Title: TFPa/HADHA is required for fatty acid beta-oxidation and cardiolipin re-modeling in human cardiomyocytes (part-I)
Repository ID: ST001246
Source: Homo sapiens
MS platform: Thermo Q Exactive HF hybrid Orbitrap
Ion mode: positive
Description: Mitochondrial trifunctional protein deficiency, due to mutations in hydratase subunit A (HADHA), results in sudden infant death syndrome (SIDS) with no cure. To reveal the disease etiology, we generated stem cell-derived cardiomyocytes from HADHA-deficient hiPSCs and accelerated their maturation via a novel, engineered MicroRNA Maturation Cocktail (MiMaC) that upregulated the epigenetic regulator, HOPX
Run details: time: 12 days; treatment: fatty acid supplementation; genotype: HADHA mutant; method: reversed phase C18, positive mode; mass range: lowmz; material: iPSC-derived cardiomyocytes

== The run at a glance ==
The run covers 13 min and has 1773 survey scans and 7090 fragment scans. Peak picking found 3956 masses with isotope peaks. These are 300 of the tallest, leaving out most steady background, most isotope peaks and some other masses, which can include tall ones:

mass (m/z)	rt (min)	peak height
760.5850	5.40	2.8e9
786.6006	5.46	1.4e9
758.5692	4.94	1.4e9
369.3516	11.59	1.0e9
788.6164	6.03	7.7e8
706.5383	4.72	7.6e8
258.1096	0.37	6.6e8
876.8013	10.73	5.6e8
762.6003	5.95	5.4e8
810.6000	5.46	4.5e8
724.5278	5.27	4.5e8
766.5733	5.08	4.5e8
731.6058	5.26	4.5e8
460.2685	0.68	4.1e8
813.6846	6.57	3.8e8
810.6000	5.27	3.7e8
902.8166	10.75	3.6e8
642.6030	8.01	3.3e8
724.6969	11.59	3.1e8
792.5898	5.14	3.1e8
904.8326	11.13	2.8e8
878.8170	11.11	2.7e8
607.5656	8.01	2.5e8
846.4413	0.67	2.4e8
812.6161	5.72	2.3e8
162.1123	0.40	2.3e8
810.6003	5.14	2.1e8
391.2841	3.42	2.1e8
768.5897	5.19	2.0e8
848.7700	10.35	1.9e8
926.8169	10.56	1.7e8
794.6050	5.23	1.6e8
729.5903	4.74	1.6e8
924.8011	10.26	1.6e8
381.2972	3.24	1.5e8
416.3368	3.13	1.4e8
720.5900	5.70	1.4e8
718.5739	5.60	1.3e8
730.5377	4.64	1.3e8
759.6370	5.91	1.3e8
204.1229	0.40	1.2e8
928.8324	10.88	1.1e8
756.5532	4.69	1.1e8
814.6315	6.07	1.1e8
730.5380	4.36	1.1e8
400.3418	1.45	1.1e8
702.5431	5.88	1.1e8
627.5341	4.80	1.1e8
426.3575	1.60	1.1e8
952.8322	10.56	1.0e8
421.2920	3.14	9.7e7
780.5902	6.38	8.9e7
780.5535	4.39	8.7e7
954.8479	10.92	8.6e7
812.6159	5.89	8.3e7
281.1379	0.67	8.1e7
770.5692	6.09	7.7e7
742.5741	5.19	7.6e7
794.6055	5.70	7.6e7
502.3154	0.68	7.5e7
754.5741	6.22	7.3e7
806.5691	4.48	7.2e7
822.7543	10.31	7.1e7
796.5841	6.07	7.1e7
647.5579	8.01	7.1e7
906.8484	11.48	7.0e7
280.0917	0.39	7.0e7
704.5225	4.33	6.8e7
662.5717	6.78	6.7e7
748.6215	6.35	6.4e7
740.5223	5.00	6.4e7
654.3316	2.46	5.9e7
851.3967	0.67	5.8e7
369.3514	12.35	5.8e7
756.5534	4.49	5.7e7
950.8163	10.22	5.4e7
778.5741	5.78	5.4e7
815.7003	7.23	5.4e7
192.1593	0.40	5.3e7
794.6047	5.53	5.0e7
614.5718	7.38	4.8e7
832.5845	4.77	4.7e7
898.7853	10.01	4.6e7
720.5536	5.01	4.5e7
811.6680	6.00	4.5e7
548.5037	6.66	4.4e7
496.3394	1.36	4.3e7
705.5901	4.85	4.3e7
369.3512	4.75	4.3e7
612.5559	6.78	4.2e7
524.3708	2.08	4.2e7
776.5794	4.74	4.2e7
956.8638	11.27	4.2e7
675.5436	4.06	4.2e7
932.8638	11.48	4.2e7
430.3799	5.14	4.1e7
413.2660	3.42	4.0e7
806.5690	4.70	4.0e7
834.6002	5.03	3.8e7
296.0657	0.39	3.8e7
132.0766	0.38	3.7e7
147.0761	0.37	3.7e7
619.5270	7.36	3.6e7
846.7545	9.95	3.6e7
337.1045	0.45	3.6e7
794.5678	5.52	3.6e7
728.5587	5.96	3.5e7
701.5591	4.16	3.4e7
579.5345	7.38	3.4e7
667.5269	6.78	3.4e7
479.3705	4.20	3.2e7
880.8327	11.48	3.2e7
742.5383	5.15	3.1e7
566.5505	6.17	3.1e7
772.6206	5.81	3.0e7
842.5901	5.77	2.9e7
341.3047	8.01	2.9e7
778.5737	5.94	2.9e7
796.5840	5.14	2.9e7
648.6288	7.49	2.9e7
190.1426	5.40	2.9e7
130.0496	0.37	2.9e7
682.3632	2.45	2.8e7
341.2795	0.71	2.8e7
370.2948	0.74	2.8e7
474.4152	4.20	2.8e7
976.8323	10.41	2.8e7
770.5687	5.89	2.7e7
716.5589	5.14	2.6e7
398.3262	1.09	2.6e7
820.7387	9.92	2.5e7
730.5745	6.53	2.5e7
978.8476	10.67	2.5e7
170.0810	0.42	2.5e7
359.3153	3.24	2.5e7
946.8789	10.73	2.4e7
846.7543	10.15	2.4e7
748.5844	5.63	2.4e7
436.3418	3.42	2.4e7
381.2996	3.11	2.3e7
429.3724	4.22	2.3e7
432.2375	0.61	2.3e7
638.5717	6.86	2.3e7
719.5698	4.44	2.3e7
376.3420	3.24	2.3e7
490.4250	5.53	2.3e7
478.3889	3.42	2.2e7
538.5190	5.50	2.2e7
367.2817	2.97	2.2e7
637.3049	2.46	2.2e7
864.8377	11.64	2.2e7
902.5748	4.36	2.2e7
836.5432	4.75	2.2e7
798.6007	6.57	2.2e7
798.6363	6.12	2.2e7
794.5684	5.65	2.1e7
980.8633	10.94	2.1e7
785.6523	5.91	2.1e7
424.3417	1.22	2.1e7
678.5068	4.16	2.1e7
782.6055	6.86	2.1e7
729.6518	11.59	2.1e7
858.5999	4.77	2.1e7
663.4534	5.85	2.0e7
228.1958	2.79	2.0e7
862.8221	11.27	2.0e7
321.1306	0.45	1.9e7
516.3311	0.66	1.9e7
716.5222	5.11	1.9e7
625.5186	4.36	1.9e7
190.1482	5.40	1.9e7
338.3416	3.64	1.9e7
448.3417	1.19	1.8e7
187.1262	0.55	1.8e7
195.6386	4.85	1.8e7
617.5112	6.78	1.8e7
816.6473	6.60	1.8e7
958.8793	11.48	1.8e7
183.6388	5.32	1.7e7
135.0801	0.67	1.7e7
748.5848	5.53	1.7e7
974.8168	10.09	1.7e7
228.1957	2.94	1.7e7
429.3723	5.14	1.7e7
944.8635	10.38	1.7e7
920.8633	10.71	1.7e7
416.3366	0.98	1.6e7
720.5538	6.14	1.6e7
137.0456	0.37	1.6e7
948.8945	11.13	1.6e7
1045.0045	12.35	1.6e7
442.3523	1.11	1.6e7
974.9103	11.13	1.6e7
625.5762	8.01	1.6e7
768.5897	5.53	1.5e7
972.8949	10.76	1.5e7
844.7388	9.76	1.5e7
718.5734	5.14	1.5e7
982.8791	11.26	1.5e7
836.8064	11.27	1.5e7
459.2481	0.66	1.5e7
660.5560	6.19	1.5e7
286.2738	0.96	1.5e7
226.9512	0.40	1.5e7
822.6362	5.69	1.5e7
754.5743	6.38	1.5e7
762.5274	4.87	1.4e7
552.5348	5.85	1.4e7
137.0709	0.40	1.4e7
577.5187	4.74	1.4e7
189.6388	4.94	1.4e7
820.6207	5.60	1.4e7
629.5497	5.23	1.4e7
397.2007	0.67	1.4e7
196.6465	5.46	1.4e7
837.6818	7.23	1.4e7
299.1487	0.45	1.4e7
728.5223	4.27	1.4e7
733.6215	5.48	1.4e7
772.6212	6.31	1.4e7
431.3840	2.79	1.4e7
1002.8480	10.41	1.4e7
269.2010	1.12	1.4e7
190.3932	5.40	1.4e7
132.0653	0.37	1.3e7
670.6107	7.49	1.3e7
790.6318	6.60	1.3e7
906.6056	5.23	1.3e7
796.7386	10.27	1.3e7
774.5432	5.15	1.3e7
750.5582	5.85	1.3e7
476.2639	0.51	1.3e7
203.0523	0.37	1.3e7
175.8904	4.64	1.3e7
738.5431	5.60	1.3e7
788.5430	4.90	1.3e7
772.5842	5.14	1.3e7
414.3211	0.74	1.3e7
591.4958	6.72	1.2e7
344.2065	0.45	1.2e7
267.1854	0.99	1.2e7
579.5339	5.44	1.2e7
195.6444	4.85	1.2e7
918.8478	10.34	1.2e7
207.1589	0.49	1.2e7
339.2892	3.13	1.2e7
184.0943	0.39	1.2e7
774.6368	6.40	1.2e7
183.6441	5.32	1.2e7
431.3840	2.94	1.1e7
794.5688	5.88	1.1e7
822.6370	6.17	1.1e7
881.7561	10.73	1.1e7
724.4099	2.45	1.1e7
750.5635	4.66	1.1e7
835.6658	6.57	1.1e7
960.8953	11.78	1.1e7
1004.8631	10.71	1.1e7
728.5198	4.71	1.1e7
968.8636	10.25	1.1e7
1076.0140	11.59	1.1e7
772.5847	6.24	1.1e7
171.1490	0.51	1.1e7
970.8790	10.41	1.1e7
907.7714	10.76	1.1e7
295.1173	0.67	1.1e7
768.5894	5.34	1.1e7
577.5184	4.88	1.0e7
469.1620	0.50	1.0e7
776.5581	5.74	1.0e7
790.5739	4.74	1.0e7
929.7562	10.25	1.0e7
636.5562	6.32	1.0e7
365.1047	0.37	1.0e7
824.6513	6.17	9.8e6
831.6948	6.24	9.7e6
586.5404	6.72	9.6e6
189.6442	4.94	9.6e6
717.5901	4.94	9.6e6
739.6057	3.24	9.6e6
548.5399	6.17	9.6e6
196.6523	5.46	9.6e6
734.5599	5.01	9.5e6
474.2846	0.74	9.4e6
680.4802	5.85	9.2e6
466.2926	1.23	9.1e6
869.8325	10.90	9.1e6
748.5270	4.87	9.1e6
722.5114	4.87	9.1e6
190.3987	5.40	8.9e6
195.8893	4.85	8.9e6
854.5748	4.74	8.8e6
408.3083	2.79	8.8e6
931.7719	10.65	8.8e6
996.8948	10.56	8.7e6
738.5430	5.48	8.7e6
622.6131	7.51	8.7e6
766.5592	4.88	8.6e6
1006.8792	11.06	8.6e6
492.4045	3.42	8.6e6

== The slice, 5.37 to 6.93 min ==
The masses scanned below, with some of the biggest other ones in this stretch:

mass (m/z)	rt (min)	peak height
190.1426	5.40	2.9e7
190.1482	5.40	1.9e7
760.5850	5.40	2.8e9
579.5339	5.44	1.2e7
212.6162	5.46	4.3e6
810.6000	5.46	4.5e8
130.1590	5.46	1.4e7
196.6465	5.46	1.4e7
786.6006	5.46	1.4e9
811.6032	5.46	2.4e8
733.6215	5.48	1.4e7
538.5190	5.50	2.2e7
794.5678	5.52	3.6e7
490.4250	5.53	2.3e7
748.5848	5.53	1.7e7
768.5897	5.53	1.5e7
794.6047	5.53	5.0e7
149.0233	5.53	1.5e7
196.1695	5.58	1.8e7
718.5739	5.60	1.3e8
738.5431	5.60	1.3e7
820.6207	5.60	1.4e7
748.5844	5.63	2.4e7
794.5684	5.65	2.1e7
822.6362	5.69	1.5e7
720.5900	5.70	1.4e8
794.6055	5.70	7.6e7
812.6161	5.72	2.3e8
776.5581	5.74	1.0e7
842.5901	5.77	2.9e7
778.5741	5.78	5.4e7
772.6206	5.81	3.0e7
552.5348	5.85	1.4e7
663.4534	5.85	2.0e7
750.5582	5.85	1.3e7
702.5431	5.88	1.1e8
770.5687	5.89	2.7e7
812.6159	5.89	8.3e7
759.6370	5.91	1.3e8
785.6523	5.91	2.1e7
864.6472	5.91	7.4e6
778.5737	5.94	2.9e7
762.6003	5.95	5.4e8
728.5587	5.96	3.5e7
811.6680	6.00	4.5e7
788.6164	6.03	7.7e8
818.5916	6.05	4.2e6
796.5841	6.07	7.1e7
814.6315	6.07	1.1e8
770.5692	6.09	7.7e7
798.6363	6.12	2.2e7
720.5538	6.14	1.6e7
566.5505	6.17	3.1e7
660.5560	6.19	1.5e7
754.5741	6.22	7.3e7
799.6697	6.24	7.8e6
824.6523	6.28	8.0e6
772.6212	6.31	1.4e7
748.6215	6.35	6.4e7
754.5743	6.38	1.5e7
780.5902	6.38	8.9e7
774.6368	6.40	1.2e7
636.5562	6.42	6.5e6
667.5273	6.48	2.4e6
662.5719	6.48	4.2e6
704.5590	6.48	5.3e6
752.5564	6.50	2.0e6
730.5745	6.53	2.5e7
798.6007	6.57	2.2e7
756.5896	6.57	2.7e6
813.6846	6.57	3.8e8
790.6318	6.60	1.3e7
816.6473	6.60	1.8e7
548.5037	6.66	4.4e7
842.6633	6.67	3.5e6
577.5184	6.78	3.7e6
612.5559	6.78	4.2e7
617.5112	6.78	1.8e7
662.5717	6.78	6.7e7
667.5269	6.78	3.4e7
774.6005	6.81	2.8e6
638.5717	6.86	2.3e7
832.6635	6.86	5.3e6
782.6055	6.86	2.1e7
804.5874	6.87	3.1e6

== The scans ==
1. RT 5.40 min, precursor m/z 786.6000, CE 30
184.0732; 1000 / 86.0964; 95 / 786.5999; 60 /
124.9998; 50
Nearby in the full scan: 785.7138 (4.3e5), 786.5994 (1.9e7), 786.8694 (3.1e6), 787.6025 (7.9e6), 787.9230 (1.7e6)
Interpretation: The ion is C44H85NO8P+. Likely class: Glycerophospholipids.
Peak formulas, by exact mass: 86.0964: C5H12N+ | 124.9998: C2H6O4P+ | 184.0732: C5H15NO4P+ | 786.5999: C44H85NO8P+ precursor

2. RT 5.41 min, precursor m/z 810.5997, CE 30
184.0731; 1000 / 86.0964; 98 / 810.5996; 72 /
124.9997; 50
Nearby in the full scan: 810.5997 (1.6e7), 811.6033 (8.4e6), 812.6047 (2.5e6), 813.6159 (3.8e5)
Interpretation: Ion C46H85NO8P+, likely [M+H]+ of C46H84NO8P; structure open. Likely class: Glycerophospholipids.
Peak formulas, by exact mass: 86.0964: C5H12N+ | 124.9997: C2H6O4P+ | 184.0731: C5H15NO4P+ | 810.5996: C46H85NO8P+ precursor

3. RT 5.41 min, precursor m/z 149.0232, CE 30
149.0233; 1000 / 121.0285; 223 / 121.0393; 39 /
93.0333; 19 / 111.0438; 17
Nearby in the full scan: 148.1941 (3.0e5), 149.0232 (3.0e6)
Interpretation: The ion is C8H5O3+. Possibly formed in the source.
Peak formulas, by exact mass: 93.0333: C6H5O+ | 121.0285: C7H5O2+ | 149.0233: C8H5O3+ precursor

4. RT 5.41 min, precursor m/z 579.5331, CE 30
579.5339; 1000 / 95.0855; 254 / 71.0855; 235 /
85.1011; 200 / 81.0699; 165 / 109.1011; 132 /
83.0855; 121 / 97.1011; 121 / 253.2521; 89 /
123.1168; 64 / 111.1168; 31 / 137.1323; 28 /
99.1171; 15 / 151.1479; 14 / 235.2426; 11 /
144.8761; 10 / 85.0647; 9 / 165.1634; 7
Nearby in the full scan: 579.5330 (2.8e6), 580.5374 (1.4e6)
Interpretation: Ion formula probably C37H71O4+.
Peak formulas, by exact mass: 71.0855: C5H11+ | 81.0699: C6H9+ | 83.0855: C6H11+ | 85.1011: C6H13+ | 95.0855: C7H11+ | 97.1011: C7H13+ | 99.1171: C7H15+ | 109.1011: C8H13+ | 111.1168: C8H15+ | 123.1168: C9H15+ | 137.1323: C10H17+ | 151.1479: C11H19+ | 235.2426: C17H31+ | 253.2521: C17H33O+ | 579.5339: C37H71O4+ precursor

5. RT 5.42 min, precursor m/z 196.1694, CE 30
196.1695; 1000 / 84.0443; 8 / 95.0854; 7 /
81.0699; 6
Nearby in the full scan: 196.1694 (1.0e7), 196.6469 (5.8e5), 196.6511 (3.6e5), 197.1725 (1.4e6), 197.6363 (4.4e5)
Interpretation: The ion is C12H22NO+.
Peak formulas, by exact mass: 81.0699: C6H9+ | 84.0443: C4H6NO+ | 95.0854: C7H11+ | 196.1695: C12H22NO+ precursor

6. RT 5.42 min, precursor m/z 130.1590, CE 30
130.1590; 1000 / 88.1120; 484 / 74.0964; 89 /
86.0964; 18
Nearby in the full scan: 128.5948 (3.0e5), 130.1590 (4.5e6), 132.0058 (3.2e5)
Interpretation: The ion is C8H20N+. Likely class: Organonitrogen compounds.
Peak formulas, by exact mass: 74.0964: C4H12N+ | 88.1120: C5H14N+ | 130.1590: C8H20N+ precursor

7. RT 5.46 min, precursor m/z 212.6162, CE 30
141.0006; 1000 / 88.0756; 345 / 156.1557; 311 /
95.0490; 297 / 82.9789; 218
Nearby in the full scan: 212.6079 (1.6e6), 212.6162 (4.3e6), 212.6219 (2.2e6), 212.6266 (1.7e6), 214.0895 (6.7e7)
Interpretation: No annotation. The spectrum may be mixed.

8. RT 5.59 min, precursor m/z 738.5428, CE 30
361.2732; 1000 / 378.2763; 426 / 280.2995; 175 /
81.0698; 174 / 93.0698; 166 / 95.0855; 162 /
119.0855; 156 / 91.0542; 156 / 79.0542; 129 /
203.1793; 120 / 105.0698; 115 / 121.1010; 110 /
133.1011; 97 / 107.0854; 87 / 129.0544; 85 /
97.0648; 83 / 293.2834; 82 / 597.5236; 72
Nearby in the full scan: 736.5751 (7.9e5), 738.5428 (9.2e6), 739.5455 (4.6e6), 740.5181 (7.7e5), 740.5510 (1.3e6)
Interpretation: Ion C42H77NO7P+, likely [M+H]+ of C42H76NO7P; structure open. Likely class: Glycerophospholipids.
Peak formulas, by exact mass: 79.0542: C6H7+ | 81.0698: C6H9+ | 91.0542: C7H7+ | 93.0698: C7H9+ | 95.0855: C7H11+ | 97.0648: C6H9O+ | 105.0698: C8H9+ | 107.0854: C8H11+ | 119.0855: C9H11+ | 121.1010: C9H13+ | 129.0544: C6H9O3+ | 133.1011: C10H13+ | 203.1793: C15H23+ | 280.2995: C19H38N+ | 293.2834: C20H37O+ | 361.2732: C23H37O3+ | 378.2763: C19H41NO4P+ | 597.5236: C40H69O3+

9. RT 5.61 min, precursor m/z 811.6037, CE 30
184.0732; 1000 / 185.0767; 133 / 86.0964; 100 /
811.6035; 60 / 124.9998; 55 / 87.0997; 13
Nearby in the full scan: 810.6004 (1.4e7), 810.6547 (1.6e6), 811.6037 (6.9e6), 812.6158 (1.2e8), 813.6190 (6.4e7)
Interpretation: Likely the lipid PC 38:4 (C46H84NO8P, [M+H]+). What was isolated is the M+1 isotope of that ion.

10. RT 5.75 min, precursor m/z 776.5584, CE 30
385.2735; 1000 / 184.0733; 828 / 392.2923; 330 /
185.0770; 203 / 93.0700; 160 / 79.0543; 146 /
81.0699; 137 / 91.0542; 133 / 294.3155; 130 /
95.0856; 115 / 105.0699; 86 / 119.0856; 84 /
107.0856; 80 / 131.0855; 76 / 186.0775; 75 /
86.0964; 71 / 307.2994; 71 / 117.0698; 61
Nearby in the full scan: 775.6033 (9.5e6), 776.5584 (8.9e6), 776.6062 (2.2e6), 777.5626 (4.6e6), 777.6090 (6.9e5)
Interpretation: The ion is C45H79NO7P+. Likely class: Glycerophospholipids.
Peak formulas, by exact mass: 79.0543: C6H7+ | 81.0699: C6H9+ | 86.0964: C5H12N+ | 91.0542: C7H7+ | 93.0700: C7H9+ | 95.0856: C7H11+ | 105.0699: C8H9+ | 107.0856: C8H11+ | 117.0698: C9H9+ | 119.0856: C9H11+ | 131.0855: C10H11+ | 184.0733: C5H15NO4P+ | 294.3155: C20H40N+ | 307.2994: C21H39O+ | 385.2735: C25H37O3+ | 392.2923: C20H43NO4P+

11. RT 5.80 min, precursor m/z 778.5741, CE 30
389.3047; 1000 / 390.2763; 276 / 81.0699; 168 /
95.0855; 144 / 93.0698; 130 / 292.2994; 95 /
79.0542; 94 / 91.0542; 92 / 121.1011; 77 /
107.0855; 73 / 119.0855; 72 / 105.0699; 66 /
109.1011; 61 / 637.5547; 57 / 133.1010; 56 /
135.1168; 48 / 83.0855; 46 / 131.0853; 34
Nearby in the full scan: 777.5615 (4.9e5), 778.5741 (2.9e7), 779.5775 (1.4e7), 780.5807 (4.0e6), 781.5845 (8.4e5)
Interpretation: Ion C45H81NO7P+, likely [M+H]+ of C45H80NO7P; structure open. Likely class: Glycerophospholipids.
Peak formulas, by exact mass: 79.0542: C6H7+ | 81.0699: C6H9+ | 83.0855: C6H11+ | 91.0542: C7H7+ | 93.0698: C7H9+ | 95.0855: C7H11+ | 105.0699: C8H9+ | 107.0855: C8H11+ | 109.1011: C8H13+ | 119.0855: C9H11+ | 121.1011: C9H13+ | 133.1010: C10H13+ | 135.1168: C10H15+ | 292.2994: C20H38N+ | 389.3047: C25H41O3+ | 390.2763: C20H41NO4P+ | 637.5547: C43H73O3+

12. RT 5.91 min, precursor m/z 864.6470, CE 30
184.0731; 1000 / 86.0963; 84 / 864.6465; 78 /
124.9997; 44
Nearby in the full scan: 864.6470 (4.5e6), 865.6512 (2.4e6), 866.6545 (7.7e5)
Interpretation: Ion C50H91NO8P+, likely [M+H]+ of C50H90NO8P; structure open. Likely class: Glycerophospholipids.
Peak formulas, by exact mass: 86.0963: C5H12N+ | 124.9997: C2H6O4P+ | 184.0731: C5H15NO4P+ | 864.6465: C50H91NO8P+ precursor

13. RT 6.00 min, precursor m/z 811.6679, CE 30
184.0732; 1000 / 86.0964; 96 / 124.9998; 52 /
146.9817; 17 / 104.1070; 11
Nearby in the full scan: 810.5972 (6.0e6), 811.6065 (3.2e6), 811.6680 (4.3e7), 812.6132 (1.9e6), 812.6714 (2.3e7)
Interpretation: [M+H]+ of SM 42:3;O2, C47H91N2O6P (rule-based lipid annotation).
Peak formulas, by exact mass: 86.0964: C5H12N+ | 124.9998: C2H6O4P+ | 184.0732: C5H15NO4P+

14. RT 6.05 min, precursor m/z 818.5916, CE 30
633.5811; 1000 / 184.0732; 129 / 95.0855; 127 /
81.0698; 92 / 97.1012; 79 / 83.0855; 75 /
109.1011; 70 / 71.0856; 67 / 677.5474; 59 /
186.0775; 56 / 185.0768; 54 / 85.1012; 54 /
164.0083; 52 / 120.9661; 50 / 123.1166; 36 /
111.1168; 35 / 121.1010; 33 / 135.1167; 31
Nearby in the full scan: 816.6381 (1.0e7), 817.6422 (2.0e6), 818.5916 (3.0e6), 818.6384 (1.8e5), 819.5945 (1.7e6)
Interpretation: Fragments are those of a phosphatidylserine. Mass fits PS 38:1, C44H84NO10P, as [M+H]+.
Peak formulas, by exact mass: 71.0856: C5H11+ | 81.0698: C6H9+ | 83.0855: C6H11+ | 85.1012: C6H13+ | 95.0855: C7H11+ | 97.1012: C7H13+ | 109.1011: C8H13+ | 633.5811: C41H77O4+ | 677.5474: C38H78O7P+

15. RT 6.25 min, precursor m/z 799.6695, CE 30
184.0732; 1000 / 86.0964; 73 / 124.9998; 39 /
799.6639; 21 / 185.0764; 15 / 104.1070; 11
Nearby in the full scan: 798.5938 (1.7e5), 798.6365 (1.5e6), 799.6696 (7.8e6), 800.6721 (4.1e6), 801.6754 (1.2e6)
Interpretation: sphingomyelin; SM 41:2;O2; C46H91N2O6P; [M+H]+. Only the total of carbons and double bonds is known.
Peak formulas, by exact mass: 86.0964: C5H12N+ | 184.0732: C5H15NO4P+ | 799.6639: C46H92N2O6P+ precursor

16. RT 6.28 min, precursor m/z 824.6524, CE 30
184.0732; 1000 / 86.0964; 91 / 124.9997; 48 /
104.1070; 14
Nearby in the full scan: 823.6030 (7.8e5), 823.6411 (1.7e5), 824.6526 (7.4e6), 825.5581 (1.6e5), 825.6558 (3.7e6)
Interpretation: Lipid PC O-40:4 (C48H90NO7P, [M+H]+); chains and positions are not fixed.
Peak formulas, by exact mass: 86.0964: C5H12N+ | 124.9997: C2H6O4P+ | 184.0732: C5H15NO4P+

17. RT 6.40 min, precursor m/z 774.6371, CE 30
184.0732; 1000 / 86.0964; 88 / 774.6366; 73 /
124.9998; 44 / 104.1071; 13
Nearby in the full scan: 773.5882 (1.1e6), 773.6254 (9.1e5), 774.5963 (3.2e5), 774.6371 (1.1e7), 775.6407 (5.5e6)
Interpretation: Lipid PC O-36:1 (C44H88NO7P, [M+H]+); chains and positions are not fixed.
Peak formulas, by exact mass: 86.0964: C5H12N+ | 124.9998: C2H6O4P+ | 184.0732: C5H15NO4P+ | 774.6366: C44H89NO7P+ precursor

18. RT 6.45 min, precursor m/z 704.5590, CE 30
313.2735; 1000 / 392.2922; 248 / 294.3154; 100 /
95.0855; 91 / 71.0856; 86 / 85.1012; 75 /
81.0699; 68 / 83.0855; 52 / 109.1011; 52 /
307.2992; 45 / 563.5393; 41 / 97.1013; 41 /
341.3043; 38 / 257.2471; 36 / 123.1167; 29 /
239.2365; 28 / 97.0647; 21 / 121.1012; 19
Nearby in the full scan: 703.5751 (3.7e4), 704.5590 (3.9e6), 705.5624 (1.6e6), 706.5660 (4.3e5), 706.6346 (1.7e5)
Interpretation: C39H78NO7P, seen as [M+H]+: PE O-34:1. Belongs to ether phosphatidylethanolamine.
Peak formulas, by exact mass: 95.0855: C7H11+ | 97.1013: C7H13+ | 109.1011: C8H13+ | 123.1167: C9H15+ | 239.2365: C16H31O+ | 257.2471: C16H33O2+ | 294.3154: C20H40N+ | 313.2735: C19H37O3+ | 341.3043: C21H41O3+ | 392.2922: C20H43NO4P+

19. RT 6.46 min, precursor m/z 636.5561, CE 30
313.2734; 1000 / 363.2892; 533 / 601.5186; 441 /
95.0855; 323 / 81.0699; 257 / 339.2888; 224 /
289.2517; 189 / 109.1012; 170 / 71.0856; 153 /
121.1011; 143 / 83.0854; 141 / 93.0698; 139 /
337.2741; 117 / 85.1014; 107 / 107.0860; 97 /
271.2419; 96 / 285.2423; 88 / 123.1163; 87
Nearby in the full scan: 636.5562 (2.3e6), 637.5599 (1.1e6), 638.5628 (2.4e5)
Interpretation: [M+NH4]+ of DG 16:0_20:3, C39H70O5 (rule-based lipid annotation). Chain lengths come from the fragments; sn-positions and double-bond positions are open.
Peak formulas, by exact mass: 71.0856: C5H11+ | 81.0699: C6H9+ | 83.0854: C6H11+ | 85.1014: C6H13+ | 93.0698: C7H9+ | 95.0855: C7H11+ | 107.0860: C8H11+ | 109.1012: C8H13+ | 121.1011: C9H13+ | 123.1163: C9H15+ | 271.2419: C20H31+ | 285.2423: C17H33O3+ | 289.2517: C20H33O+ | 313.2734: C19H37O3+ | 337.2741: C21H37O3+ | 339.2888: C21H39O3+ | 363.2892: C23H39O3+ | 601.5186: C39H69O4+

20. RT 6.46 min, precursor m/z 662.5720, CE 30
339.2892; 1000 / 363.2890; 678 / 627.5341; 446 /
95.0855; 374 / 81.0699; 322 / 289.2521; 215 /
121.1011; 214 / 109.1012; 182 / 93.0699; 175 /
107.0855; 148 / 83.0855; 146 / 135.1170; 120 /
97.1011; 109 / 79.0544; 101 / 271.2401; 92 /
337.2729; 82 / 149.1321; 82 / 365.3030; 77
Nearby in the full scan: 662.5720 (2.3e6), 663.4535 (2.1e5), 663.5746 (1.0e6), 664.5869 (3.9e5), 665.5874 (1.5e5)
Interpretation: diacylglycerol; DG 18:1_20:3; C41H72O5; [M+NH4]+.
Peak formulas, by exact mass: 79.0544: C6H7+ | 81.0699: C6H9+ | 83.0855: C6H11+ | 93.0699: C7H9+ | 95.0855: C7H11+ | 97.1011: C7H13+ | 107.0855: C8H11+ | 109.1012: C8H13+ | 121.1011: C9H13+ | 135.1170: C10H15+ | 149.1321: C11H17+ | 289.2521: C20H33O+ | 337.2729: C21H37O3+ | 339.2892: C21H39O3+ | 363.2890: C23H39O3+ | 627.5341: C41H71O4+

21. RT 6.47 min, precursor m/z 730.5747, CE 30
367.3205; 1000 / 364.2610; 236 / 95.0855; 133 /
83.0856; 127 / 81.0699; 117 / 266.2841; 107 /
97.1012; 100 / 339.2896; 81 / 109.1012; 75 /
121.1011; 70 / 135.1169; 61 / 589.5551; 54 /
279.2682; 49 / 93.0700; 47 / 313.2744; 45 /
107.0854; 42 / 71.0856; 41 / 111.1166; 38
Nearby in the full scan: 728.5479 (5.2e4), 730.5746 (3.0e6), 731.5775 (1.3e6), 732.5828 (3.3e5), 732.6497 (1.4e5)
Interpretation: Lipid PE O-36:2 (C41H80NO7P, [M+H]+); chains and positions are not fixed.
Peak formulas, by exact mass: 71.0856: C5H11+ | 81.0699: C6H9+ | 83.0856: C6H11+ | 93.0700: C7H9+ | 95.0855: C7H11+ | 97.1012: C7H13+ | 107.0854: C8H11+ | 109.1012: C8H13+ | 121.1011: C9H13+ | 135.1169: C10H15+ | 266.2841: C18H36N+ | 279.2682: C19H35O+ | 313.2744: C19H37O3+ | 339.2896: C21H39O3+ | 364.2610: C18H39NO4P+ | 367.3205: C23H43O3+ | 589.5551: C39H73O3+

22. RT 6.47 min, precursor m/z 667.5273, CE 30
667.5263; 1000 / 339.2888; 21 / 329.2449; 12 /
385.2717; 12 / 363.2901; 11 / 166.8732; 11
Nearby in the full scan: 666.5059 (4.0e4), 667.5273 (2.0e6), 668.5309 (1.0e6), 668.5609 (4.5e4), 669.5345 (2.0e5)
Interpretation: Comes out with scan 20, and the two masses fit one molecule, C41H72O5, as [M+NH4]+ there and [M+Na]+ here. So this ion is probably C41H72NaO5+.
Peak formulas, by exact mass: 329.2449: C20H34NaO2+ | 339.2888: C21H39O3+ | 363.2901: C23H39O3+ | 385.2717: C23H38NaO3+ | 667.5263: C41H72NaO5+ precursor

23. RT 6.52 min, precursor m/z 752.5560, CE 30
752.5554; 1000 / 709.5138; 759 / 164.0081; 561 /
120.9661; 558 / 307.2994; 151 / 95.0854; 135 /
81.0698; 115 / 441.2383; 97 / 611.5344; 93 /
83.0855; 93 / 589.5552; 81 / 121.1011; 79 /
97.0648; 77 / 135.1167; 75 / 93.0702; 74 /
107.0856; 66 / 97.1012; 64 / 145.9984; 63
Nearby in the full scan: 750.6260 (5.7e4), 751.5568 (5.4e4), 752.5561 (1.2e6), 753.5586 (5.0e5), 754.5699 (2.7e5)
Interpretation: Lipid PE O-36:2 (C41H80NO7P, [M+Na]+); chains and positions are not fixed. This ion alone may not settle the call.
Peak formulas, by exact mass: 81.0698: C6H9+ | 83.0855: C6H11+ | 93.0702: C7H9+ | 95.0854: C7H11+ | 97.0648: C6H9O+ | 97.1012: C7H13+ | 107.0856: C8H11+ | 121.1011: C9H13+ | 135.1167: C10H15+ | 145.9984: C2H6NNaO3P+ | 164.0081: C2H8NNaO4P+ | 307.2994: C21H39O+ | 441.2383: C21H39NaO6P+ | 589.5552: C39H73O3+ | 709.5138: C39H75NaO7P+ | 752.5554: C41H80NNaO7P+ precursor

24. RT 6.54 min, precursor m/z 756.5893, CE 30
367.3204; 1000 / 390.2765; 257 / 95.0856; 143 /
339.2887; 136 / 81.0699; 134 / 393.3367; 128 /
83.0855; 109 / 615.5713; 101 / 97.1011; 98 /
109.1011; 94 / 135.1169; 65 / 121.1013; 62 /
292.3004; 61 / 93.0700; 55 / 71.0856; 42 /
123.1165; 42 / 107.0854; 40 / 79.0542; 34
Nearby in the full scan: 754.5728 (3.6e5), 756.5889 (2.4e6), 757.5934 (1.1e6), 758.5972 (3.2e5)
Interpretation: Lipid PE O-38:3 (C43H82NO7P, [M+H]+); chains and positions are not fixed.
Peak formulas, by exact mass: 71.0856: C5H11+ | 81.0699: C6H9+ | 83.0855: C6H11+ | 93.0700: C7H9+ | 95.0856: C7H11+ | 97.1011: C7H13+ | 109.1011: C8H13+ | 121.1013: C9H13+ | 123.1165: C9H15+ | 135.1169: C10H15+ | 292.3004: C20H38N+ | 339.2887: C21H39O3+ | 367.3204: C23H43O3+ | 390.2765: C20H41NO4P+ | 393.3367: C25H45O3+ | 615.5713: C41H75O3+

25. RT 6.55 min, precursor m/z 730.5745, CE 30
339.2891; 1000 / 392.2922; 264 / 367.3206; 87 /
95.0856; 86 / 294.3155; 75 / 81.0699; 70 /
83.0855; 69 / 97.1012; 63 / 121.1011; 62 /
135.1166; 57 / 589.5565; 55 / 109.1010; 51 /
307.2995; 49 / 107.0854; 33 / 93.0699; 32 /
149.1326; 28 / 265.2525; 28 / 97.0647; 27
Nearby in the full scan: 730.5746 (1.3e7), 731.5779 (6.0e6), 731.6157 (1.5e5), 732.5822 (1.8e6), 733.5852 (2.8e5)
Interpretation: Ion C41H81NO7P+, likely [M+H]+ of C41H80NO7P; structure open. Likely class: Glycerophospholipids.
Peak formulas, by exact mass: 81.0699: C6H9+ | 83.0855: C6H11+ | 95.0856: C7H11+ | 97.1012: C7H13+ | 109.1010: C8H13+ | 121.1011: C9H13+ | 135.1166: C10H15+ | 294.3155: C20H40N+ | 307.2995: C21H39O+ | 339.2891: C21H39O3+ | 367.3206: C23H43O3+ | 392.2922: C20H43NO4P+ | 589.5565: C39H73O3+

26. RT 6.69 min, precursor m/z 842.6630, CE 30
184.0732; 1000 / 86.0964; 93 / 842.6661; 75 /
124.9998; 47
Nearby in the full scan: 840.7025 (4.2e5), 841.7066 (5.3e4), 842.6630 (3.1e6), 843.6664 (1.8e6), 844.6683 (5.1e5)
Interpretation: Ion C48H93NO8P+, likely [M+H]+ of C48H92NO8P; structure open. Likely class: Glycerophospholipids.
Peak formulas, by exact mass: 86.0964: C5H12N+ | 124.9998: C2H6O4P+ | 184.0732: C5H15NO4P+ | 842.6661: C48H93NO8P+ precursor

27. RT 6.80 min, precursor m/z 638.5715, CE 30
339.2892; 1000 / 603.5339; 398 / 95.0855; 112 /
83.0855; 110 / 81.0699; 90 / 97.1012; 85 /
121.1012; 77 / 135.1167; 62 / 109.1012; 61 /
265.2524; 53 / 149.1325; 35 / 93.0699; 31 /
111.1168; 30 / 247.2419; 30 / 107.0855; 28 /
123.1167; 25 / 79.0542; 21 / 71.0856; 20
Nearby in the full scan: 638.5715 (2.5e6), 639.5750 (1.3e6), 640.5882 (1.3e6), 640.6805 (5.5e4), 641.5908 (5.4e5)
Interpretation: Lipid: DG 18:1_18:1 (C39H72O5, [M+NH4]+). Chain lengths come from the fragments; sn-positions and double-bond positions are open.
Peak formulas, by exact mass: 81.0699: C6H9+ | 83.0855: C6H11+ | 95.0855: C7H11+ | 97.1012: C7H13+ | 109.1012: C8H13+ | 121.1012: C9H13+ | 135.1167: C10H15+ | 265.2524: C18H33O+ | 339.2892: C21H39O3+ | 603.5339: C39H71O4+

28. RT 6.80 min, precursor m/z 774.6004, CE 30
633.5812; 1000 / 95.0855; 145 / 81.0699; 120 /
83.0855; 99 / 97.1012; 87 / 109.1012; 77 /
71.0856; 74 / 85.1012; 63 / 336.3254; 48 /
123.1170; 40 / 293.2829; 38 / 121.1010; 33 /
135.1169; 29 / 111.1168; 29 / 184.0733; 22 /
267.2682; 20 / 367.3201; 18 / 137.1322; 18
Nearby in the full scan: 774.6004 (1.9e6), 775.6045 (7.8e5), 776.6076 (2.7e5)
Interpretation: Fragments are those of a phosphatidylethanolamine. Mass fits PE 38:1, C43H84NO8P, as [M+H]+. Only the total of carbons and double bonds is known.
Peak formulas, by exact mass: 71.0856: C5H11+ | 81.0699: C6H9+ | 83.0855: C6H11+ | 85.1012: C6H13+ | 95.0855: C7H11+ | 97.1012: C7H13+ | 109.1012: C8H13+ | 123.1170: C9H15+ | 336.3254: C22H42NO+ | 633.5812: C41H77O4+

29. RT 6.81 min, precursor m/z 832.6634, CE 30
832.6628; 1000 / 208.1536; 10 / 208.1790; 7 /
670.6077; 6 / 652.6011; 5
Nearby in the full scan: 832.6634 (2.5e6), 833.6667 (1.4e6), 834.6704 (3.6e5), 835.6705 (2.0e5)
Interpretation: Lipid HexCer 42:2;O2 (C48H91NO8, [M+Na]+); chains and positions are not fixed. This ion alone may not settle the call.
Peak formulas, by exact mass: 208.1536: C9H22NO4+ | 652.6011: C42H79NNaO2+ | 832.6628: C48H91NNaO8+ precursor

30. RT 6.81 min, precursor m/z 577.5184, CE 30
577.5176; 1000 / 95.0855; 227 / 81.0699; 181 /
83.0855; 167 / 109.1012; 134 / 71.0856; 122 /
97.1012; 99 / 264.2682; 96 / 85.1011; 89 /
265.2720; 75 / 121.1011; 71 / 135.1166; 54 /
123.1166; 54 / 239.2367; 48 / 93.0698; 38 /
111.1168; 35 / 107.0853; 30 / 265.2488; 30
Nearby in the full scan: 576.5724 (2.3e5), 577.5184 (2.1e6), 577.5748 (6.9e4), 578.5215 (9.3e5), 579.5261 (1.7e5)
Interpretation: The ion is C37H69O4+. Likely class: Glycerolipids.
Peak formulas, by exact mass: 71.0856: C5H11+ | 81.0699: C6H9+ | 83.0855: C6H11+ | 85.1011: C6H13+ | 93.0698: C7H9+ | 95.0855: C7H11+ | 97.1012: C7H13+ | 107.0853: C8H11+ | 109.1012: C8H13+ | 111.1168: C8H15+ | 121.1011: C9H13+ | 123.1166: C9H15+ | 135.1166: C10H15+ | 239.2367: C16H31O+ | 577.5176: C37H69O4+ precursor

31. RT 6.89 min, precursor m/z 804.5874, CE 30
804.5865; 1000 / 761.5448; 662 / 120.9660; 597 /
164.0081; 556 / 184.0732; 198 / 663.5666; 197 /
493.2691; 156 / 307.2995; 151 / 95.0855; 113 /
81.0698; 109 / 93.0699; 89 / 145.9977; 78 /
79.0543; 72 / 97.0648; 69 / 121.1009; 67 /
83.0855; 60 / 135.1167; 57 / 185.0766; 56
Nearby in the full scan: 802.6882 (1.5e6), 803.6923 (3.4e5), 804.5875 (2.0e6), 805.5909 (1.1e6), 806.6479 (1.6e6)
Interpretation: Ion formula probably C45H84NNaO7P+. Likely class: Glycerophospholipids.
Peak formulas, by exact mass: 79.0543: C6H7+ | 81.0698: C6H9+ | 83.0855: C6H11+ | 93.0699: C7H9+ | 95.0855: C7H11+ | 97.0648: C6H9O+ | 121.1009: C9H13+ | 135.1167: C10H15+ | 145.9977: C2H6NNaO3P+ | 164.0081: C2H8NNaO4P+ | 307.2995: C21H39O+ | 493.2691: C25H43NaO6P+ | 663.5666: C43H76NaO3+ | 761.5448: C43H79NaO7P+ | 804.5865: C45H84NNaO7P+ precursor

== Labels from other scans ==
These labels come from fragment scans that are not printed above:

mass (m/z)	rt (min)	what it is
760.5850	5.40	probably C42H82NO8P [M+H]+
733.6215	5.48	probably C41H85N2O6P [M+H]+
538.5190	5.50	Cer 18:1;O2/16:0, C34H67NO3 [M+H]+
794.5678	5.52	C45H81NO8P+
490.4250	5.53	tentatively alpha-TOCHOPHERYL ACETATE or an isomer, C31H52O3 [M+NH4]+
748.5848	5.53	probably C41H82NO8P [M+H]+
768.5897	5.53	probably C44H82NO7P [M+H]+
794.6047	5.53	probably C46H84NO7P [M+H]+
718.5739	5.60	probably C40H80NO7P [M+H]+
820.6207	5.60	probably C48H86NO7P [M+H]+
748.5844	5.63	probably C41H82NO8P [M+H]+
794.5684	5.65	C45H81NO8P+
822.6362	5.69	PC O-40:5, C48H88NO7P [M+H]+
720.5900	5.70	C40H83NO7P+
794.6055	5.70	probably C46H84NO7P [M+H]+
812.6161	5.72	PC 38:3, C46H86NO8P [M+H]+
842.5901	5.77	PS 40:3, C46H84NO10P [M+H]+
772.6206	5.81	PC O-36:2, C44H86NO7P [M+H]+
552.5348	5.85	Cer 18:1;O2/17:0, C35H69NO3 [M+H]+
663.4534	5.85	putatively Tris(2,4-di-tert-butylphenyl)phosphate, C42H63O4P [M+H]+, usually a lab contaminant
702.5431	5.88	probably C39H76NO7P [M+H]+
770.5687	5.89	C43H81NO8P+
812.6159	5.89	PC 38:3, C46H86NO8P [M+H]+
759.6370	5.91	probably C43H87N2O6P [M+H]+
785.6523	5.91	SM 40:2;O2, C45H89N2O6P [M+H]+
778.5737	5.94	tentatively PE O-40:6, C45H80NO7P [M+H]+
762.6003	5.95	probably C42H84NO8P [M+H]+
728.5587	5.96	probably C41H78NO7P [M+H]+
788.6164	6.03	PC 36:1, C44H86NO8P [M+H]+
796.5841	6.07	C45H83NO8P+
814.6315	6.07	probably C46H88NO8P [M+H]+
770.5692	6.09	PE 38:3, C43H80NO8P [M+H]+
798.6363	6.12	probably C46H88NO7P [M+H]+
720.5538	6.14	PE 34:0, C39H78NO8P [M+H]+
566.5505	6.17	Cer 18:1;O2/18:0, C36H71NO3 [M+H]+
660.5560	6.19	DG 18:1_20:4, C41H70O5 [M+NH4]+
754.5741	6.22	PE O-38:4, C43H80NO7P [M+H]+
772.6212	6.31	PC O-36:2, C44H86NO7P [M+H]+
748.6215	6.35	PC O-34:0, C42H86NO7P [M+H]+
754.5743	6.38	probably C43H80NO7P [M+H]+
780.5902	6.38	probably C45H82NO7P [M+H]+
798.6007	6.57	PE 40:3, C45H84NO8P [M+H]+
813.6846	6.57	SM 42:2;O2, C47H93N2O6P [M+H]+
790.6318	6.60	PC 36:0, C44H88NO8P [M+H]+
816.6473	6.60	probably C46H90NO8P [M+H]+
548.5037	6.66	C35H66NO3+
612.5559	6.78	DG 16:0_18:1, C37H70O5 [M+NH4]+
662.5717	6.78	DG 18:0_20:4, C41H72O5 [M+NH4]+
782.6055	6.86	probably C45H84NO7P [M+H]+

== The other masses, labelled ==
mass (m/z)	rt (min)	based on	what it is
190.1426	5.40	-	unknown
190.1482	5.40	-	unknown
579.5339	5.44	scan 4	tentatively C37H71O4+
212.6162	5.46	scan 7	unknown
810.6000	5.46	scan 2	probably C46H84NO8P [M+H]+
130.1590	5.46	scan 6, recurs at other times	C8H20N+ (perhaps background, or a peak's tail)
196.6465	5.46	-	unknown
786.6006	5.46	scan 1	C44H85NO8P+
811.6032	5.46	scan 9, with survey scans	probably an isotope peak of 810.6000
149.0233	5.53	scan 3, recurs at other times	C8H5O3+ (perhaps background, or a peak's tail)
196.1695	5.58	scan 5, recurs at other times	C12H22NO+ (perhaps background, or a peak's tail)
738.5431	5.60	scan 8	probably C42H76NO7P [M+H]+
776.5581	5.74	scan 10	C45H79NO7P+
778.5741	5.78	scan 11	probably C45H80NO7P [M+H]+
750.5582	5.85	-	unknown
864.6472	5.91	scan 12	probably C50H90NO8P [M+H]+
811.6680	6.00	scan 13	SM 42:3;O2, C47H91N2O6P [M+H]+
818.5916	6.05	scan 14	PS 38:1, C44H84NO10P [M+H]+
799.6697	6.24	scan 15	SM 41:2;O2, C46H91N2O6P [M+H]+
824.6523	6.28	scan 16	PC O-40:4, C48H90NO7P [M+H]+
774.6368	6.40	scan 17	PC O-36:1, C44H88NO7P [M+H]+
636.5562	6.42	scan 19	DG 16:0_20:3, C39H70O5 [M+NH4]+
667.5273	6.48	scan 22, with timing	probably [M+Na]+ of the molecule that gives 662.5719 (DG 18:1_20:3)
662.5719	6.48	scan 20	DG 18:1_20:3, C41H72O5 [M+NH4]+
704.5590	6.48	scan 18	putatively PE O-34:1, C39H78NO7P [M+H]+
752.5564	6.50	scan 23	likely PE O-36:2, C41H80NO7P [M+Na]+
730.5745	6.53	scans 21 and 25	PE O-36:2, C41H80NO7P [M+H]+
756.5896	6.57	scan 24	PE O-38:3, C43H82NO7P [M+H]+
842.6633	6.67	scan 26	probably C48H92NO8P [M+H]+
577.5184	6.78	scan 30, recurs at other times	C37H69O4+ (perhaps background, or a peak's tail)
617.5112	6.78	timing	probably [M+Na]+ of the molecule that gives 612.5559 (DG 16:0_18:1)
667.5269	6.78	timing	probably [M+Na]+ of the molecule that gives 662.5717 (DG 18:0_20:4)
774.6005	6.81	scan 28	PE 38:1, C43H84NO8P [M+H]+
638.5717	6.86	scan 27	DG 18:1_18:1, C39H72O5 [M+NH4]+
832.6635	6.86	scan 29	likely HexCer 42:2;O2, C48H91NO8 [M+Na]+
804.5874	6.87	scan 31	tentatively C45H84NNaO7P+

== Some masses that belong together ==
- At 6.48 min, 2 masses probably come from one molecule, DG 18:1_20:3 (C41H72O5): 662.5719 [M+NH4]+ and 667.5273 [M+Na]+.
- At 6.78 min, 2 masses probably come from one molecule, DG 18:0_20:4 (C41H72O5): 662.5717 [M+NH4]+ and 667.5269 [M+Na]+.
- At 6.78 min, 2 masses probably come from one molecule, DG 16:0_18:1 (C37H70O5): 612.5559 [M+NH4]+ and 617.5112 [M+Na]+.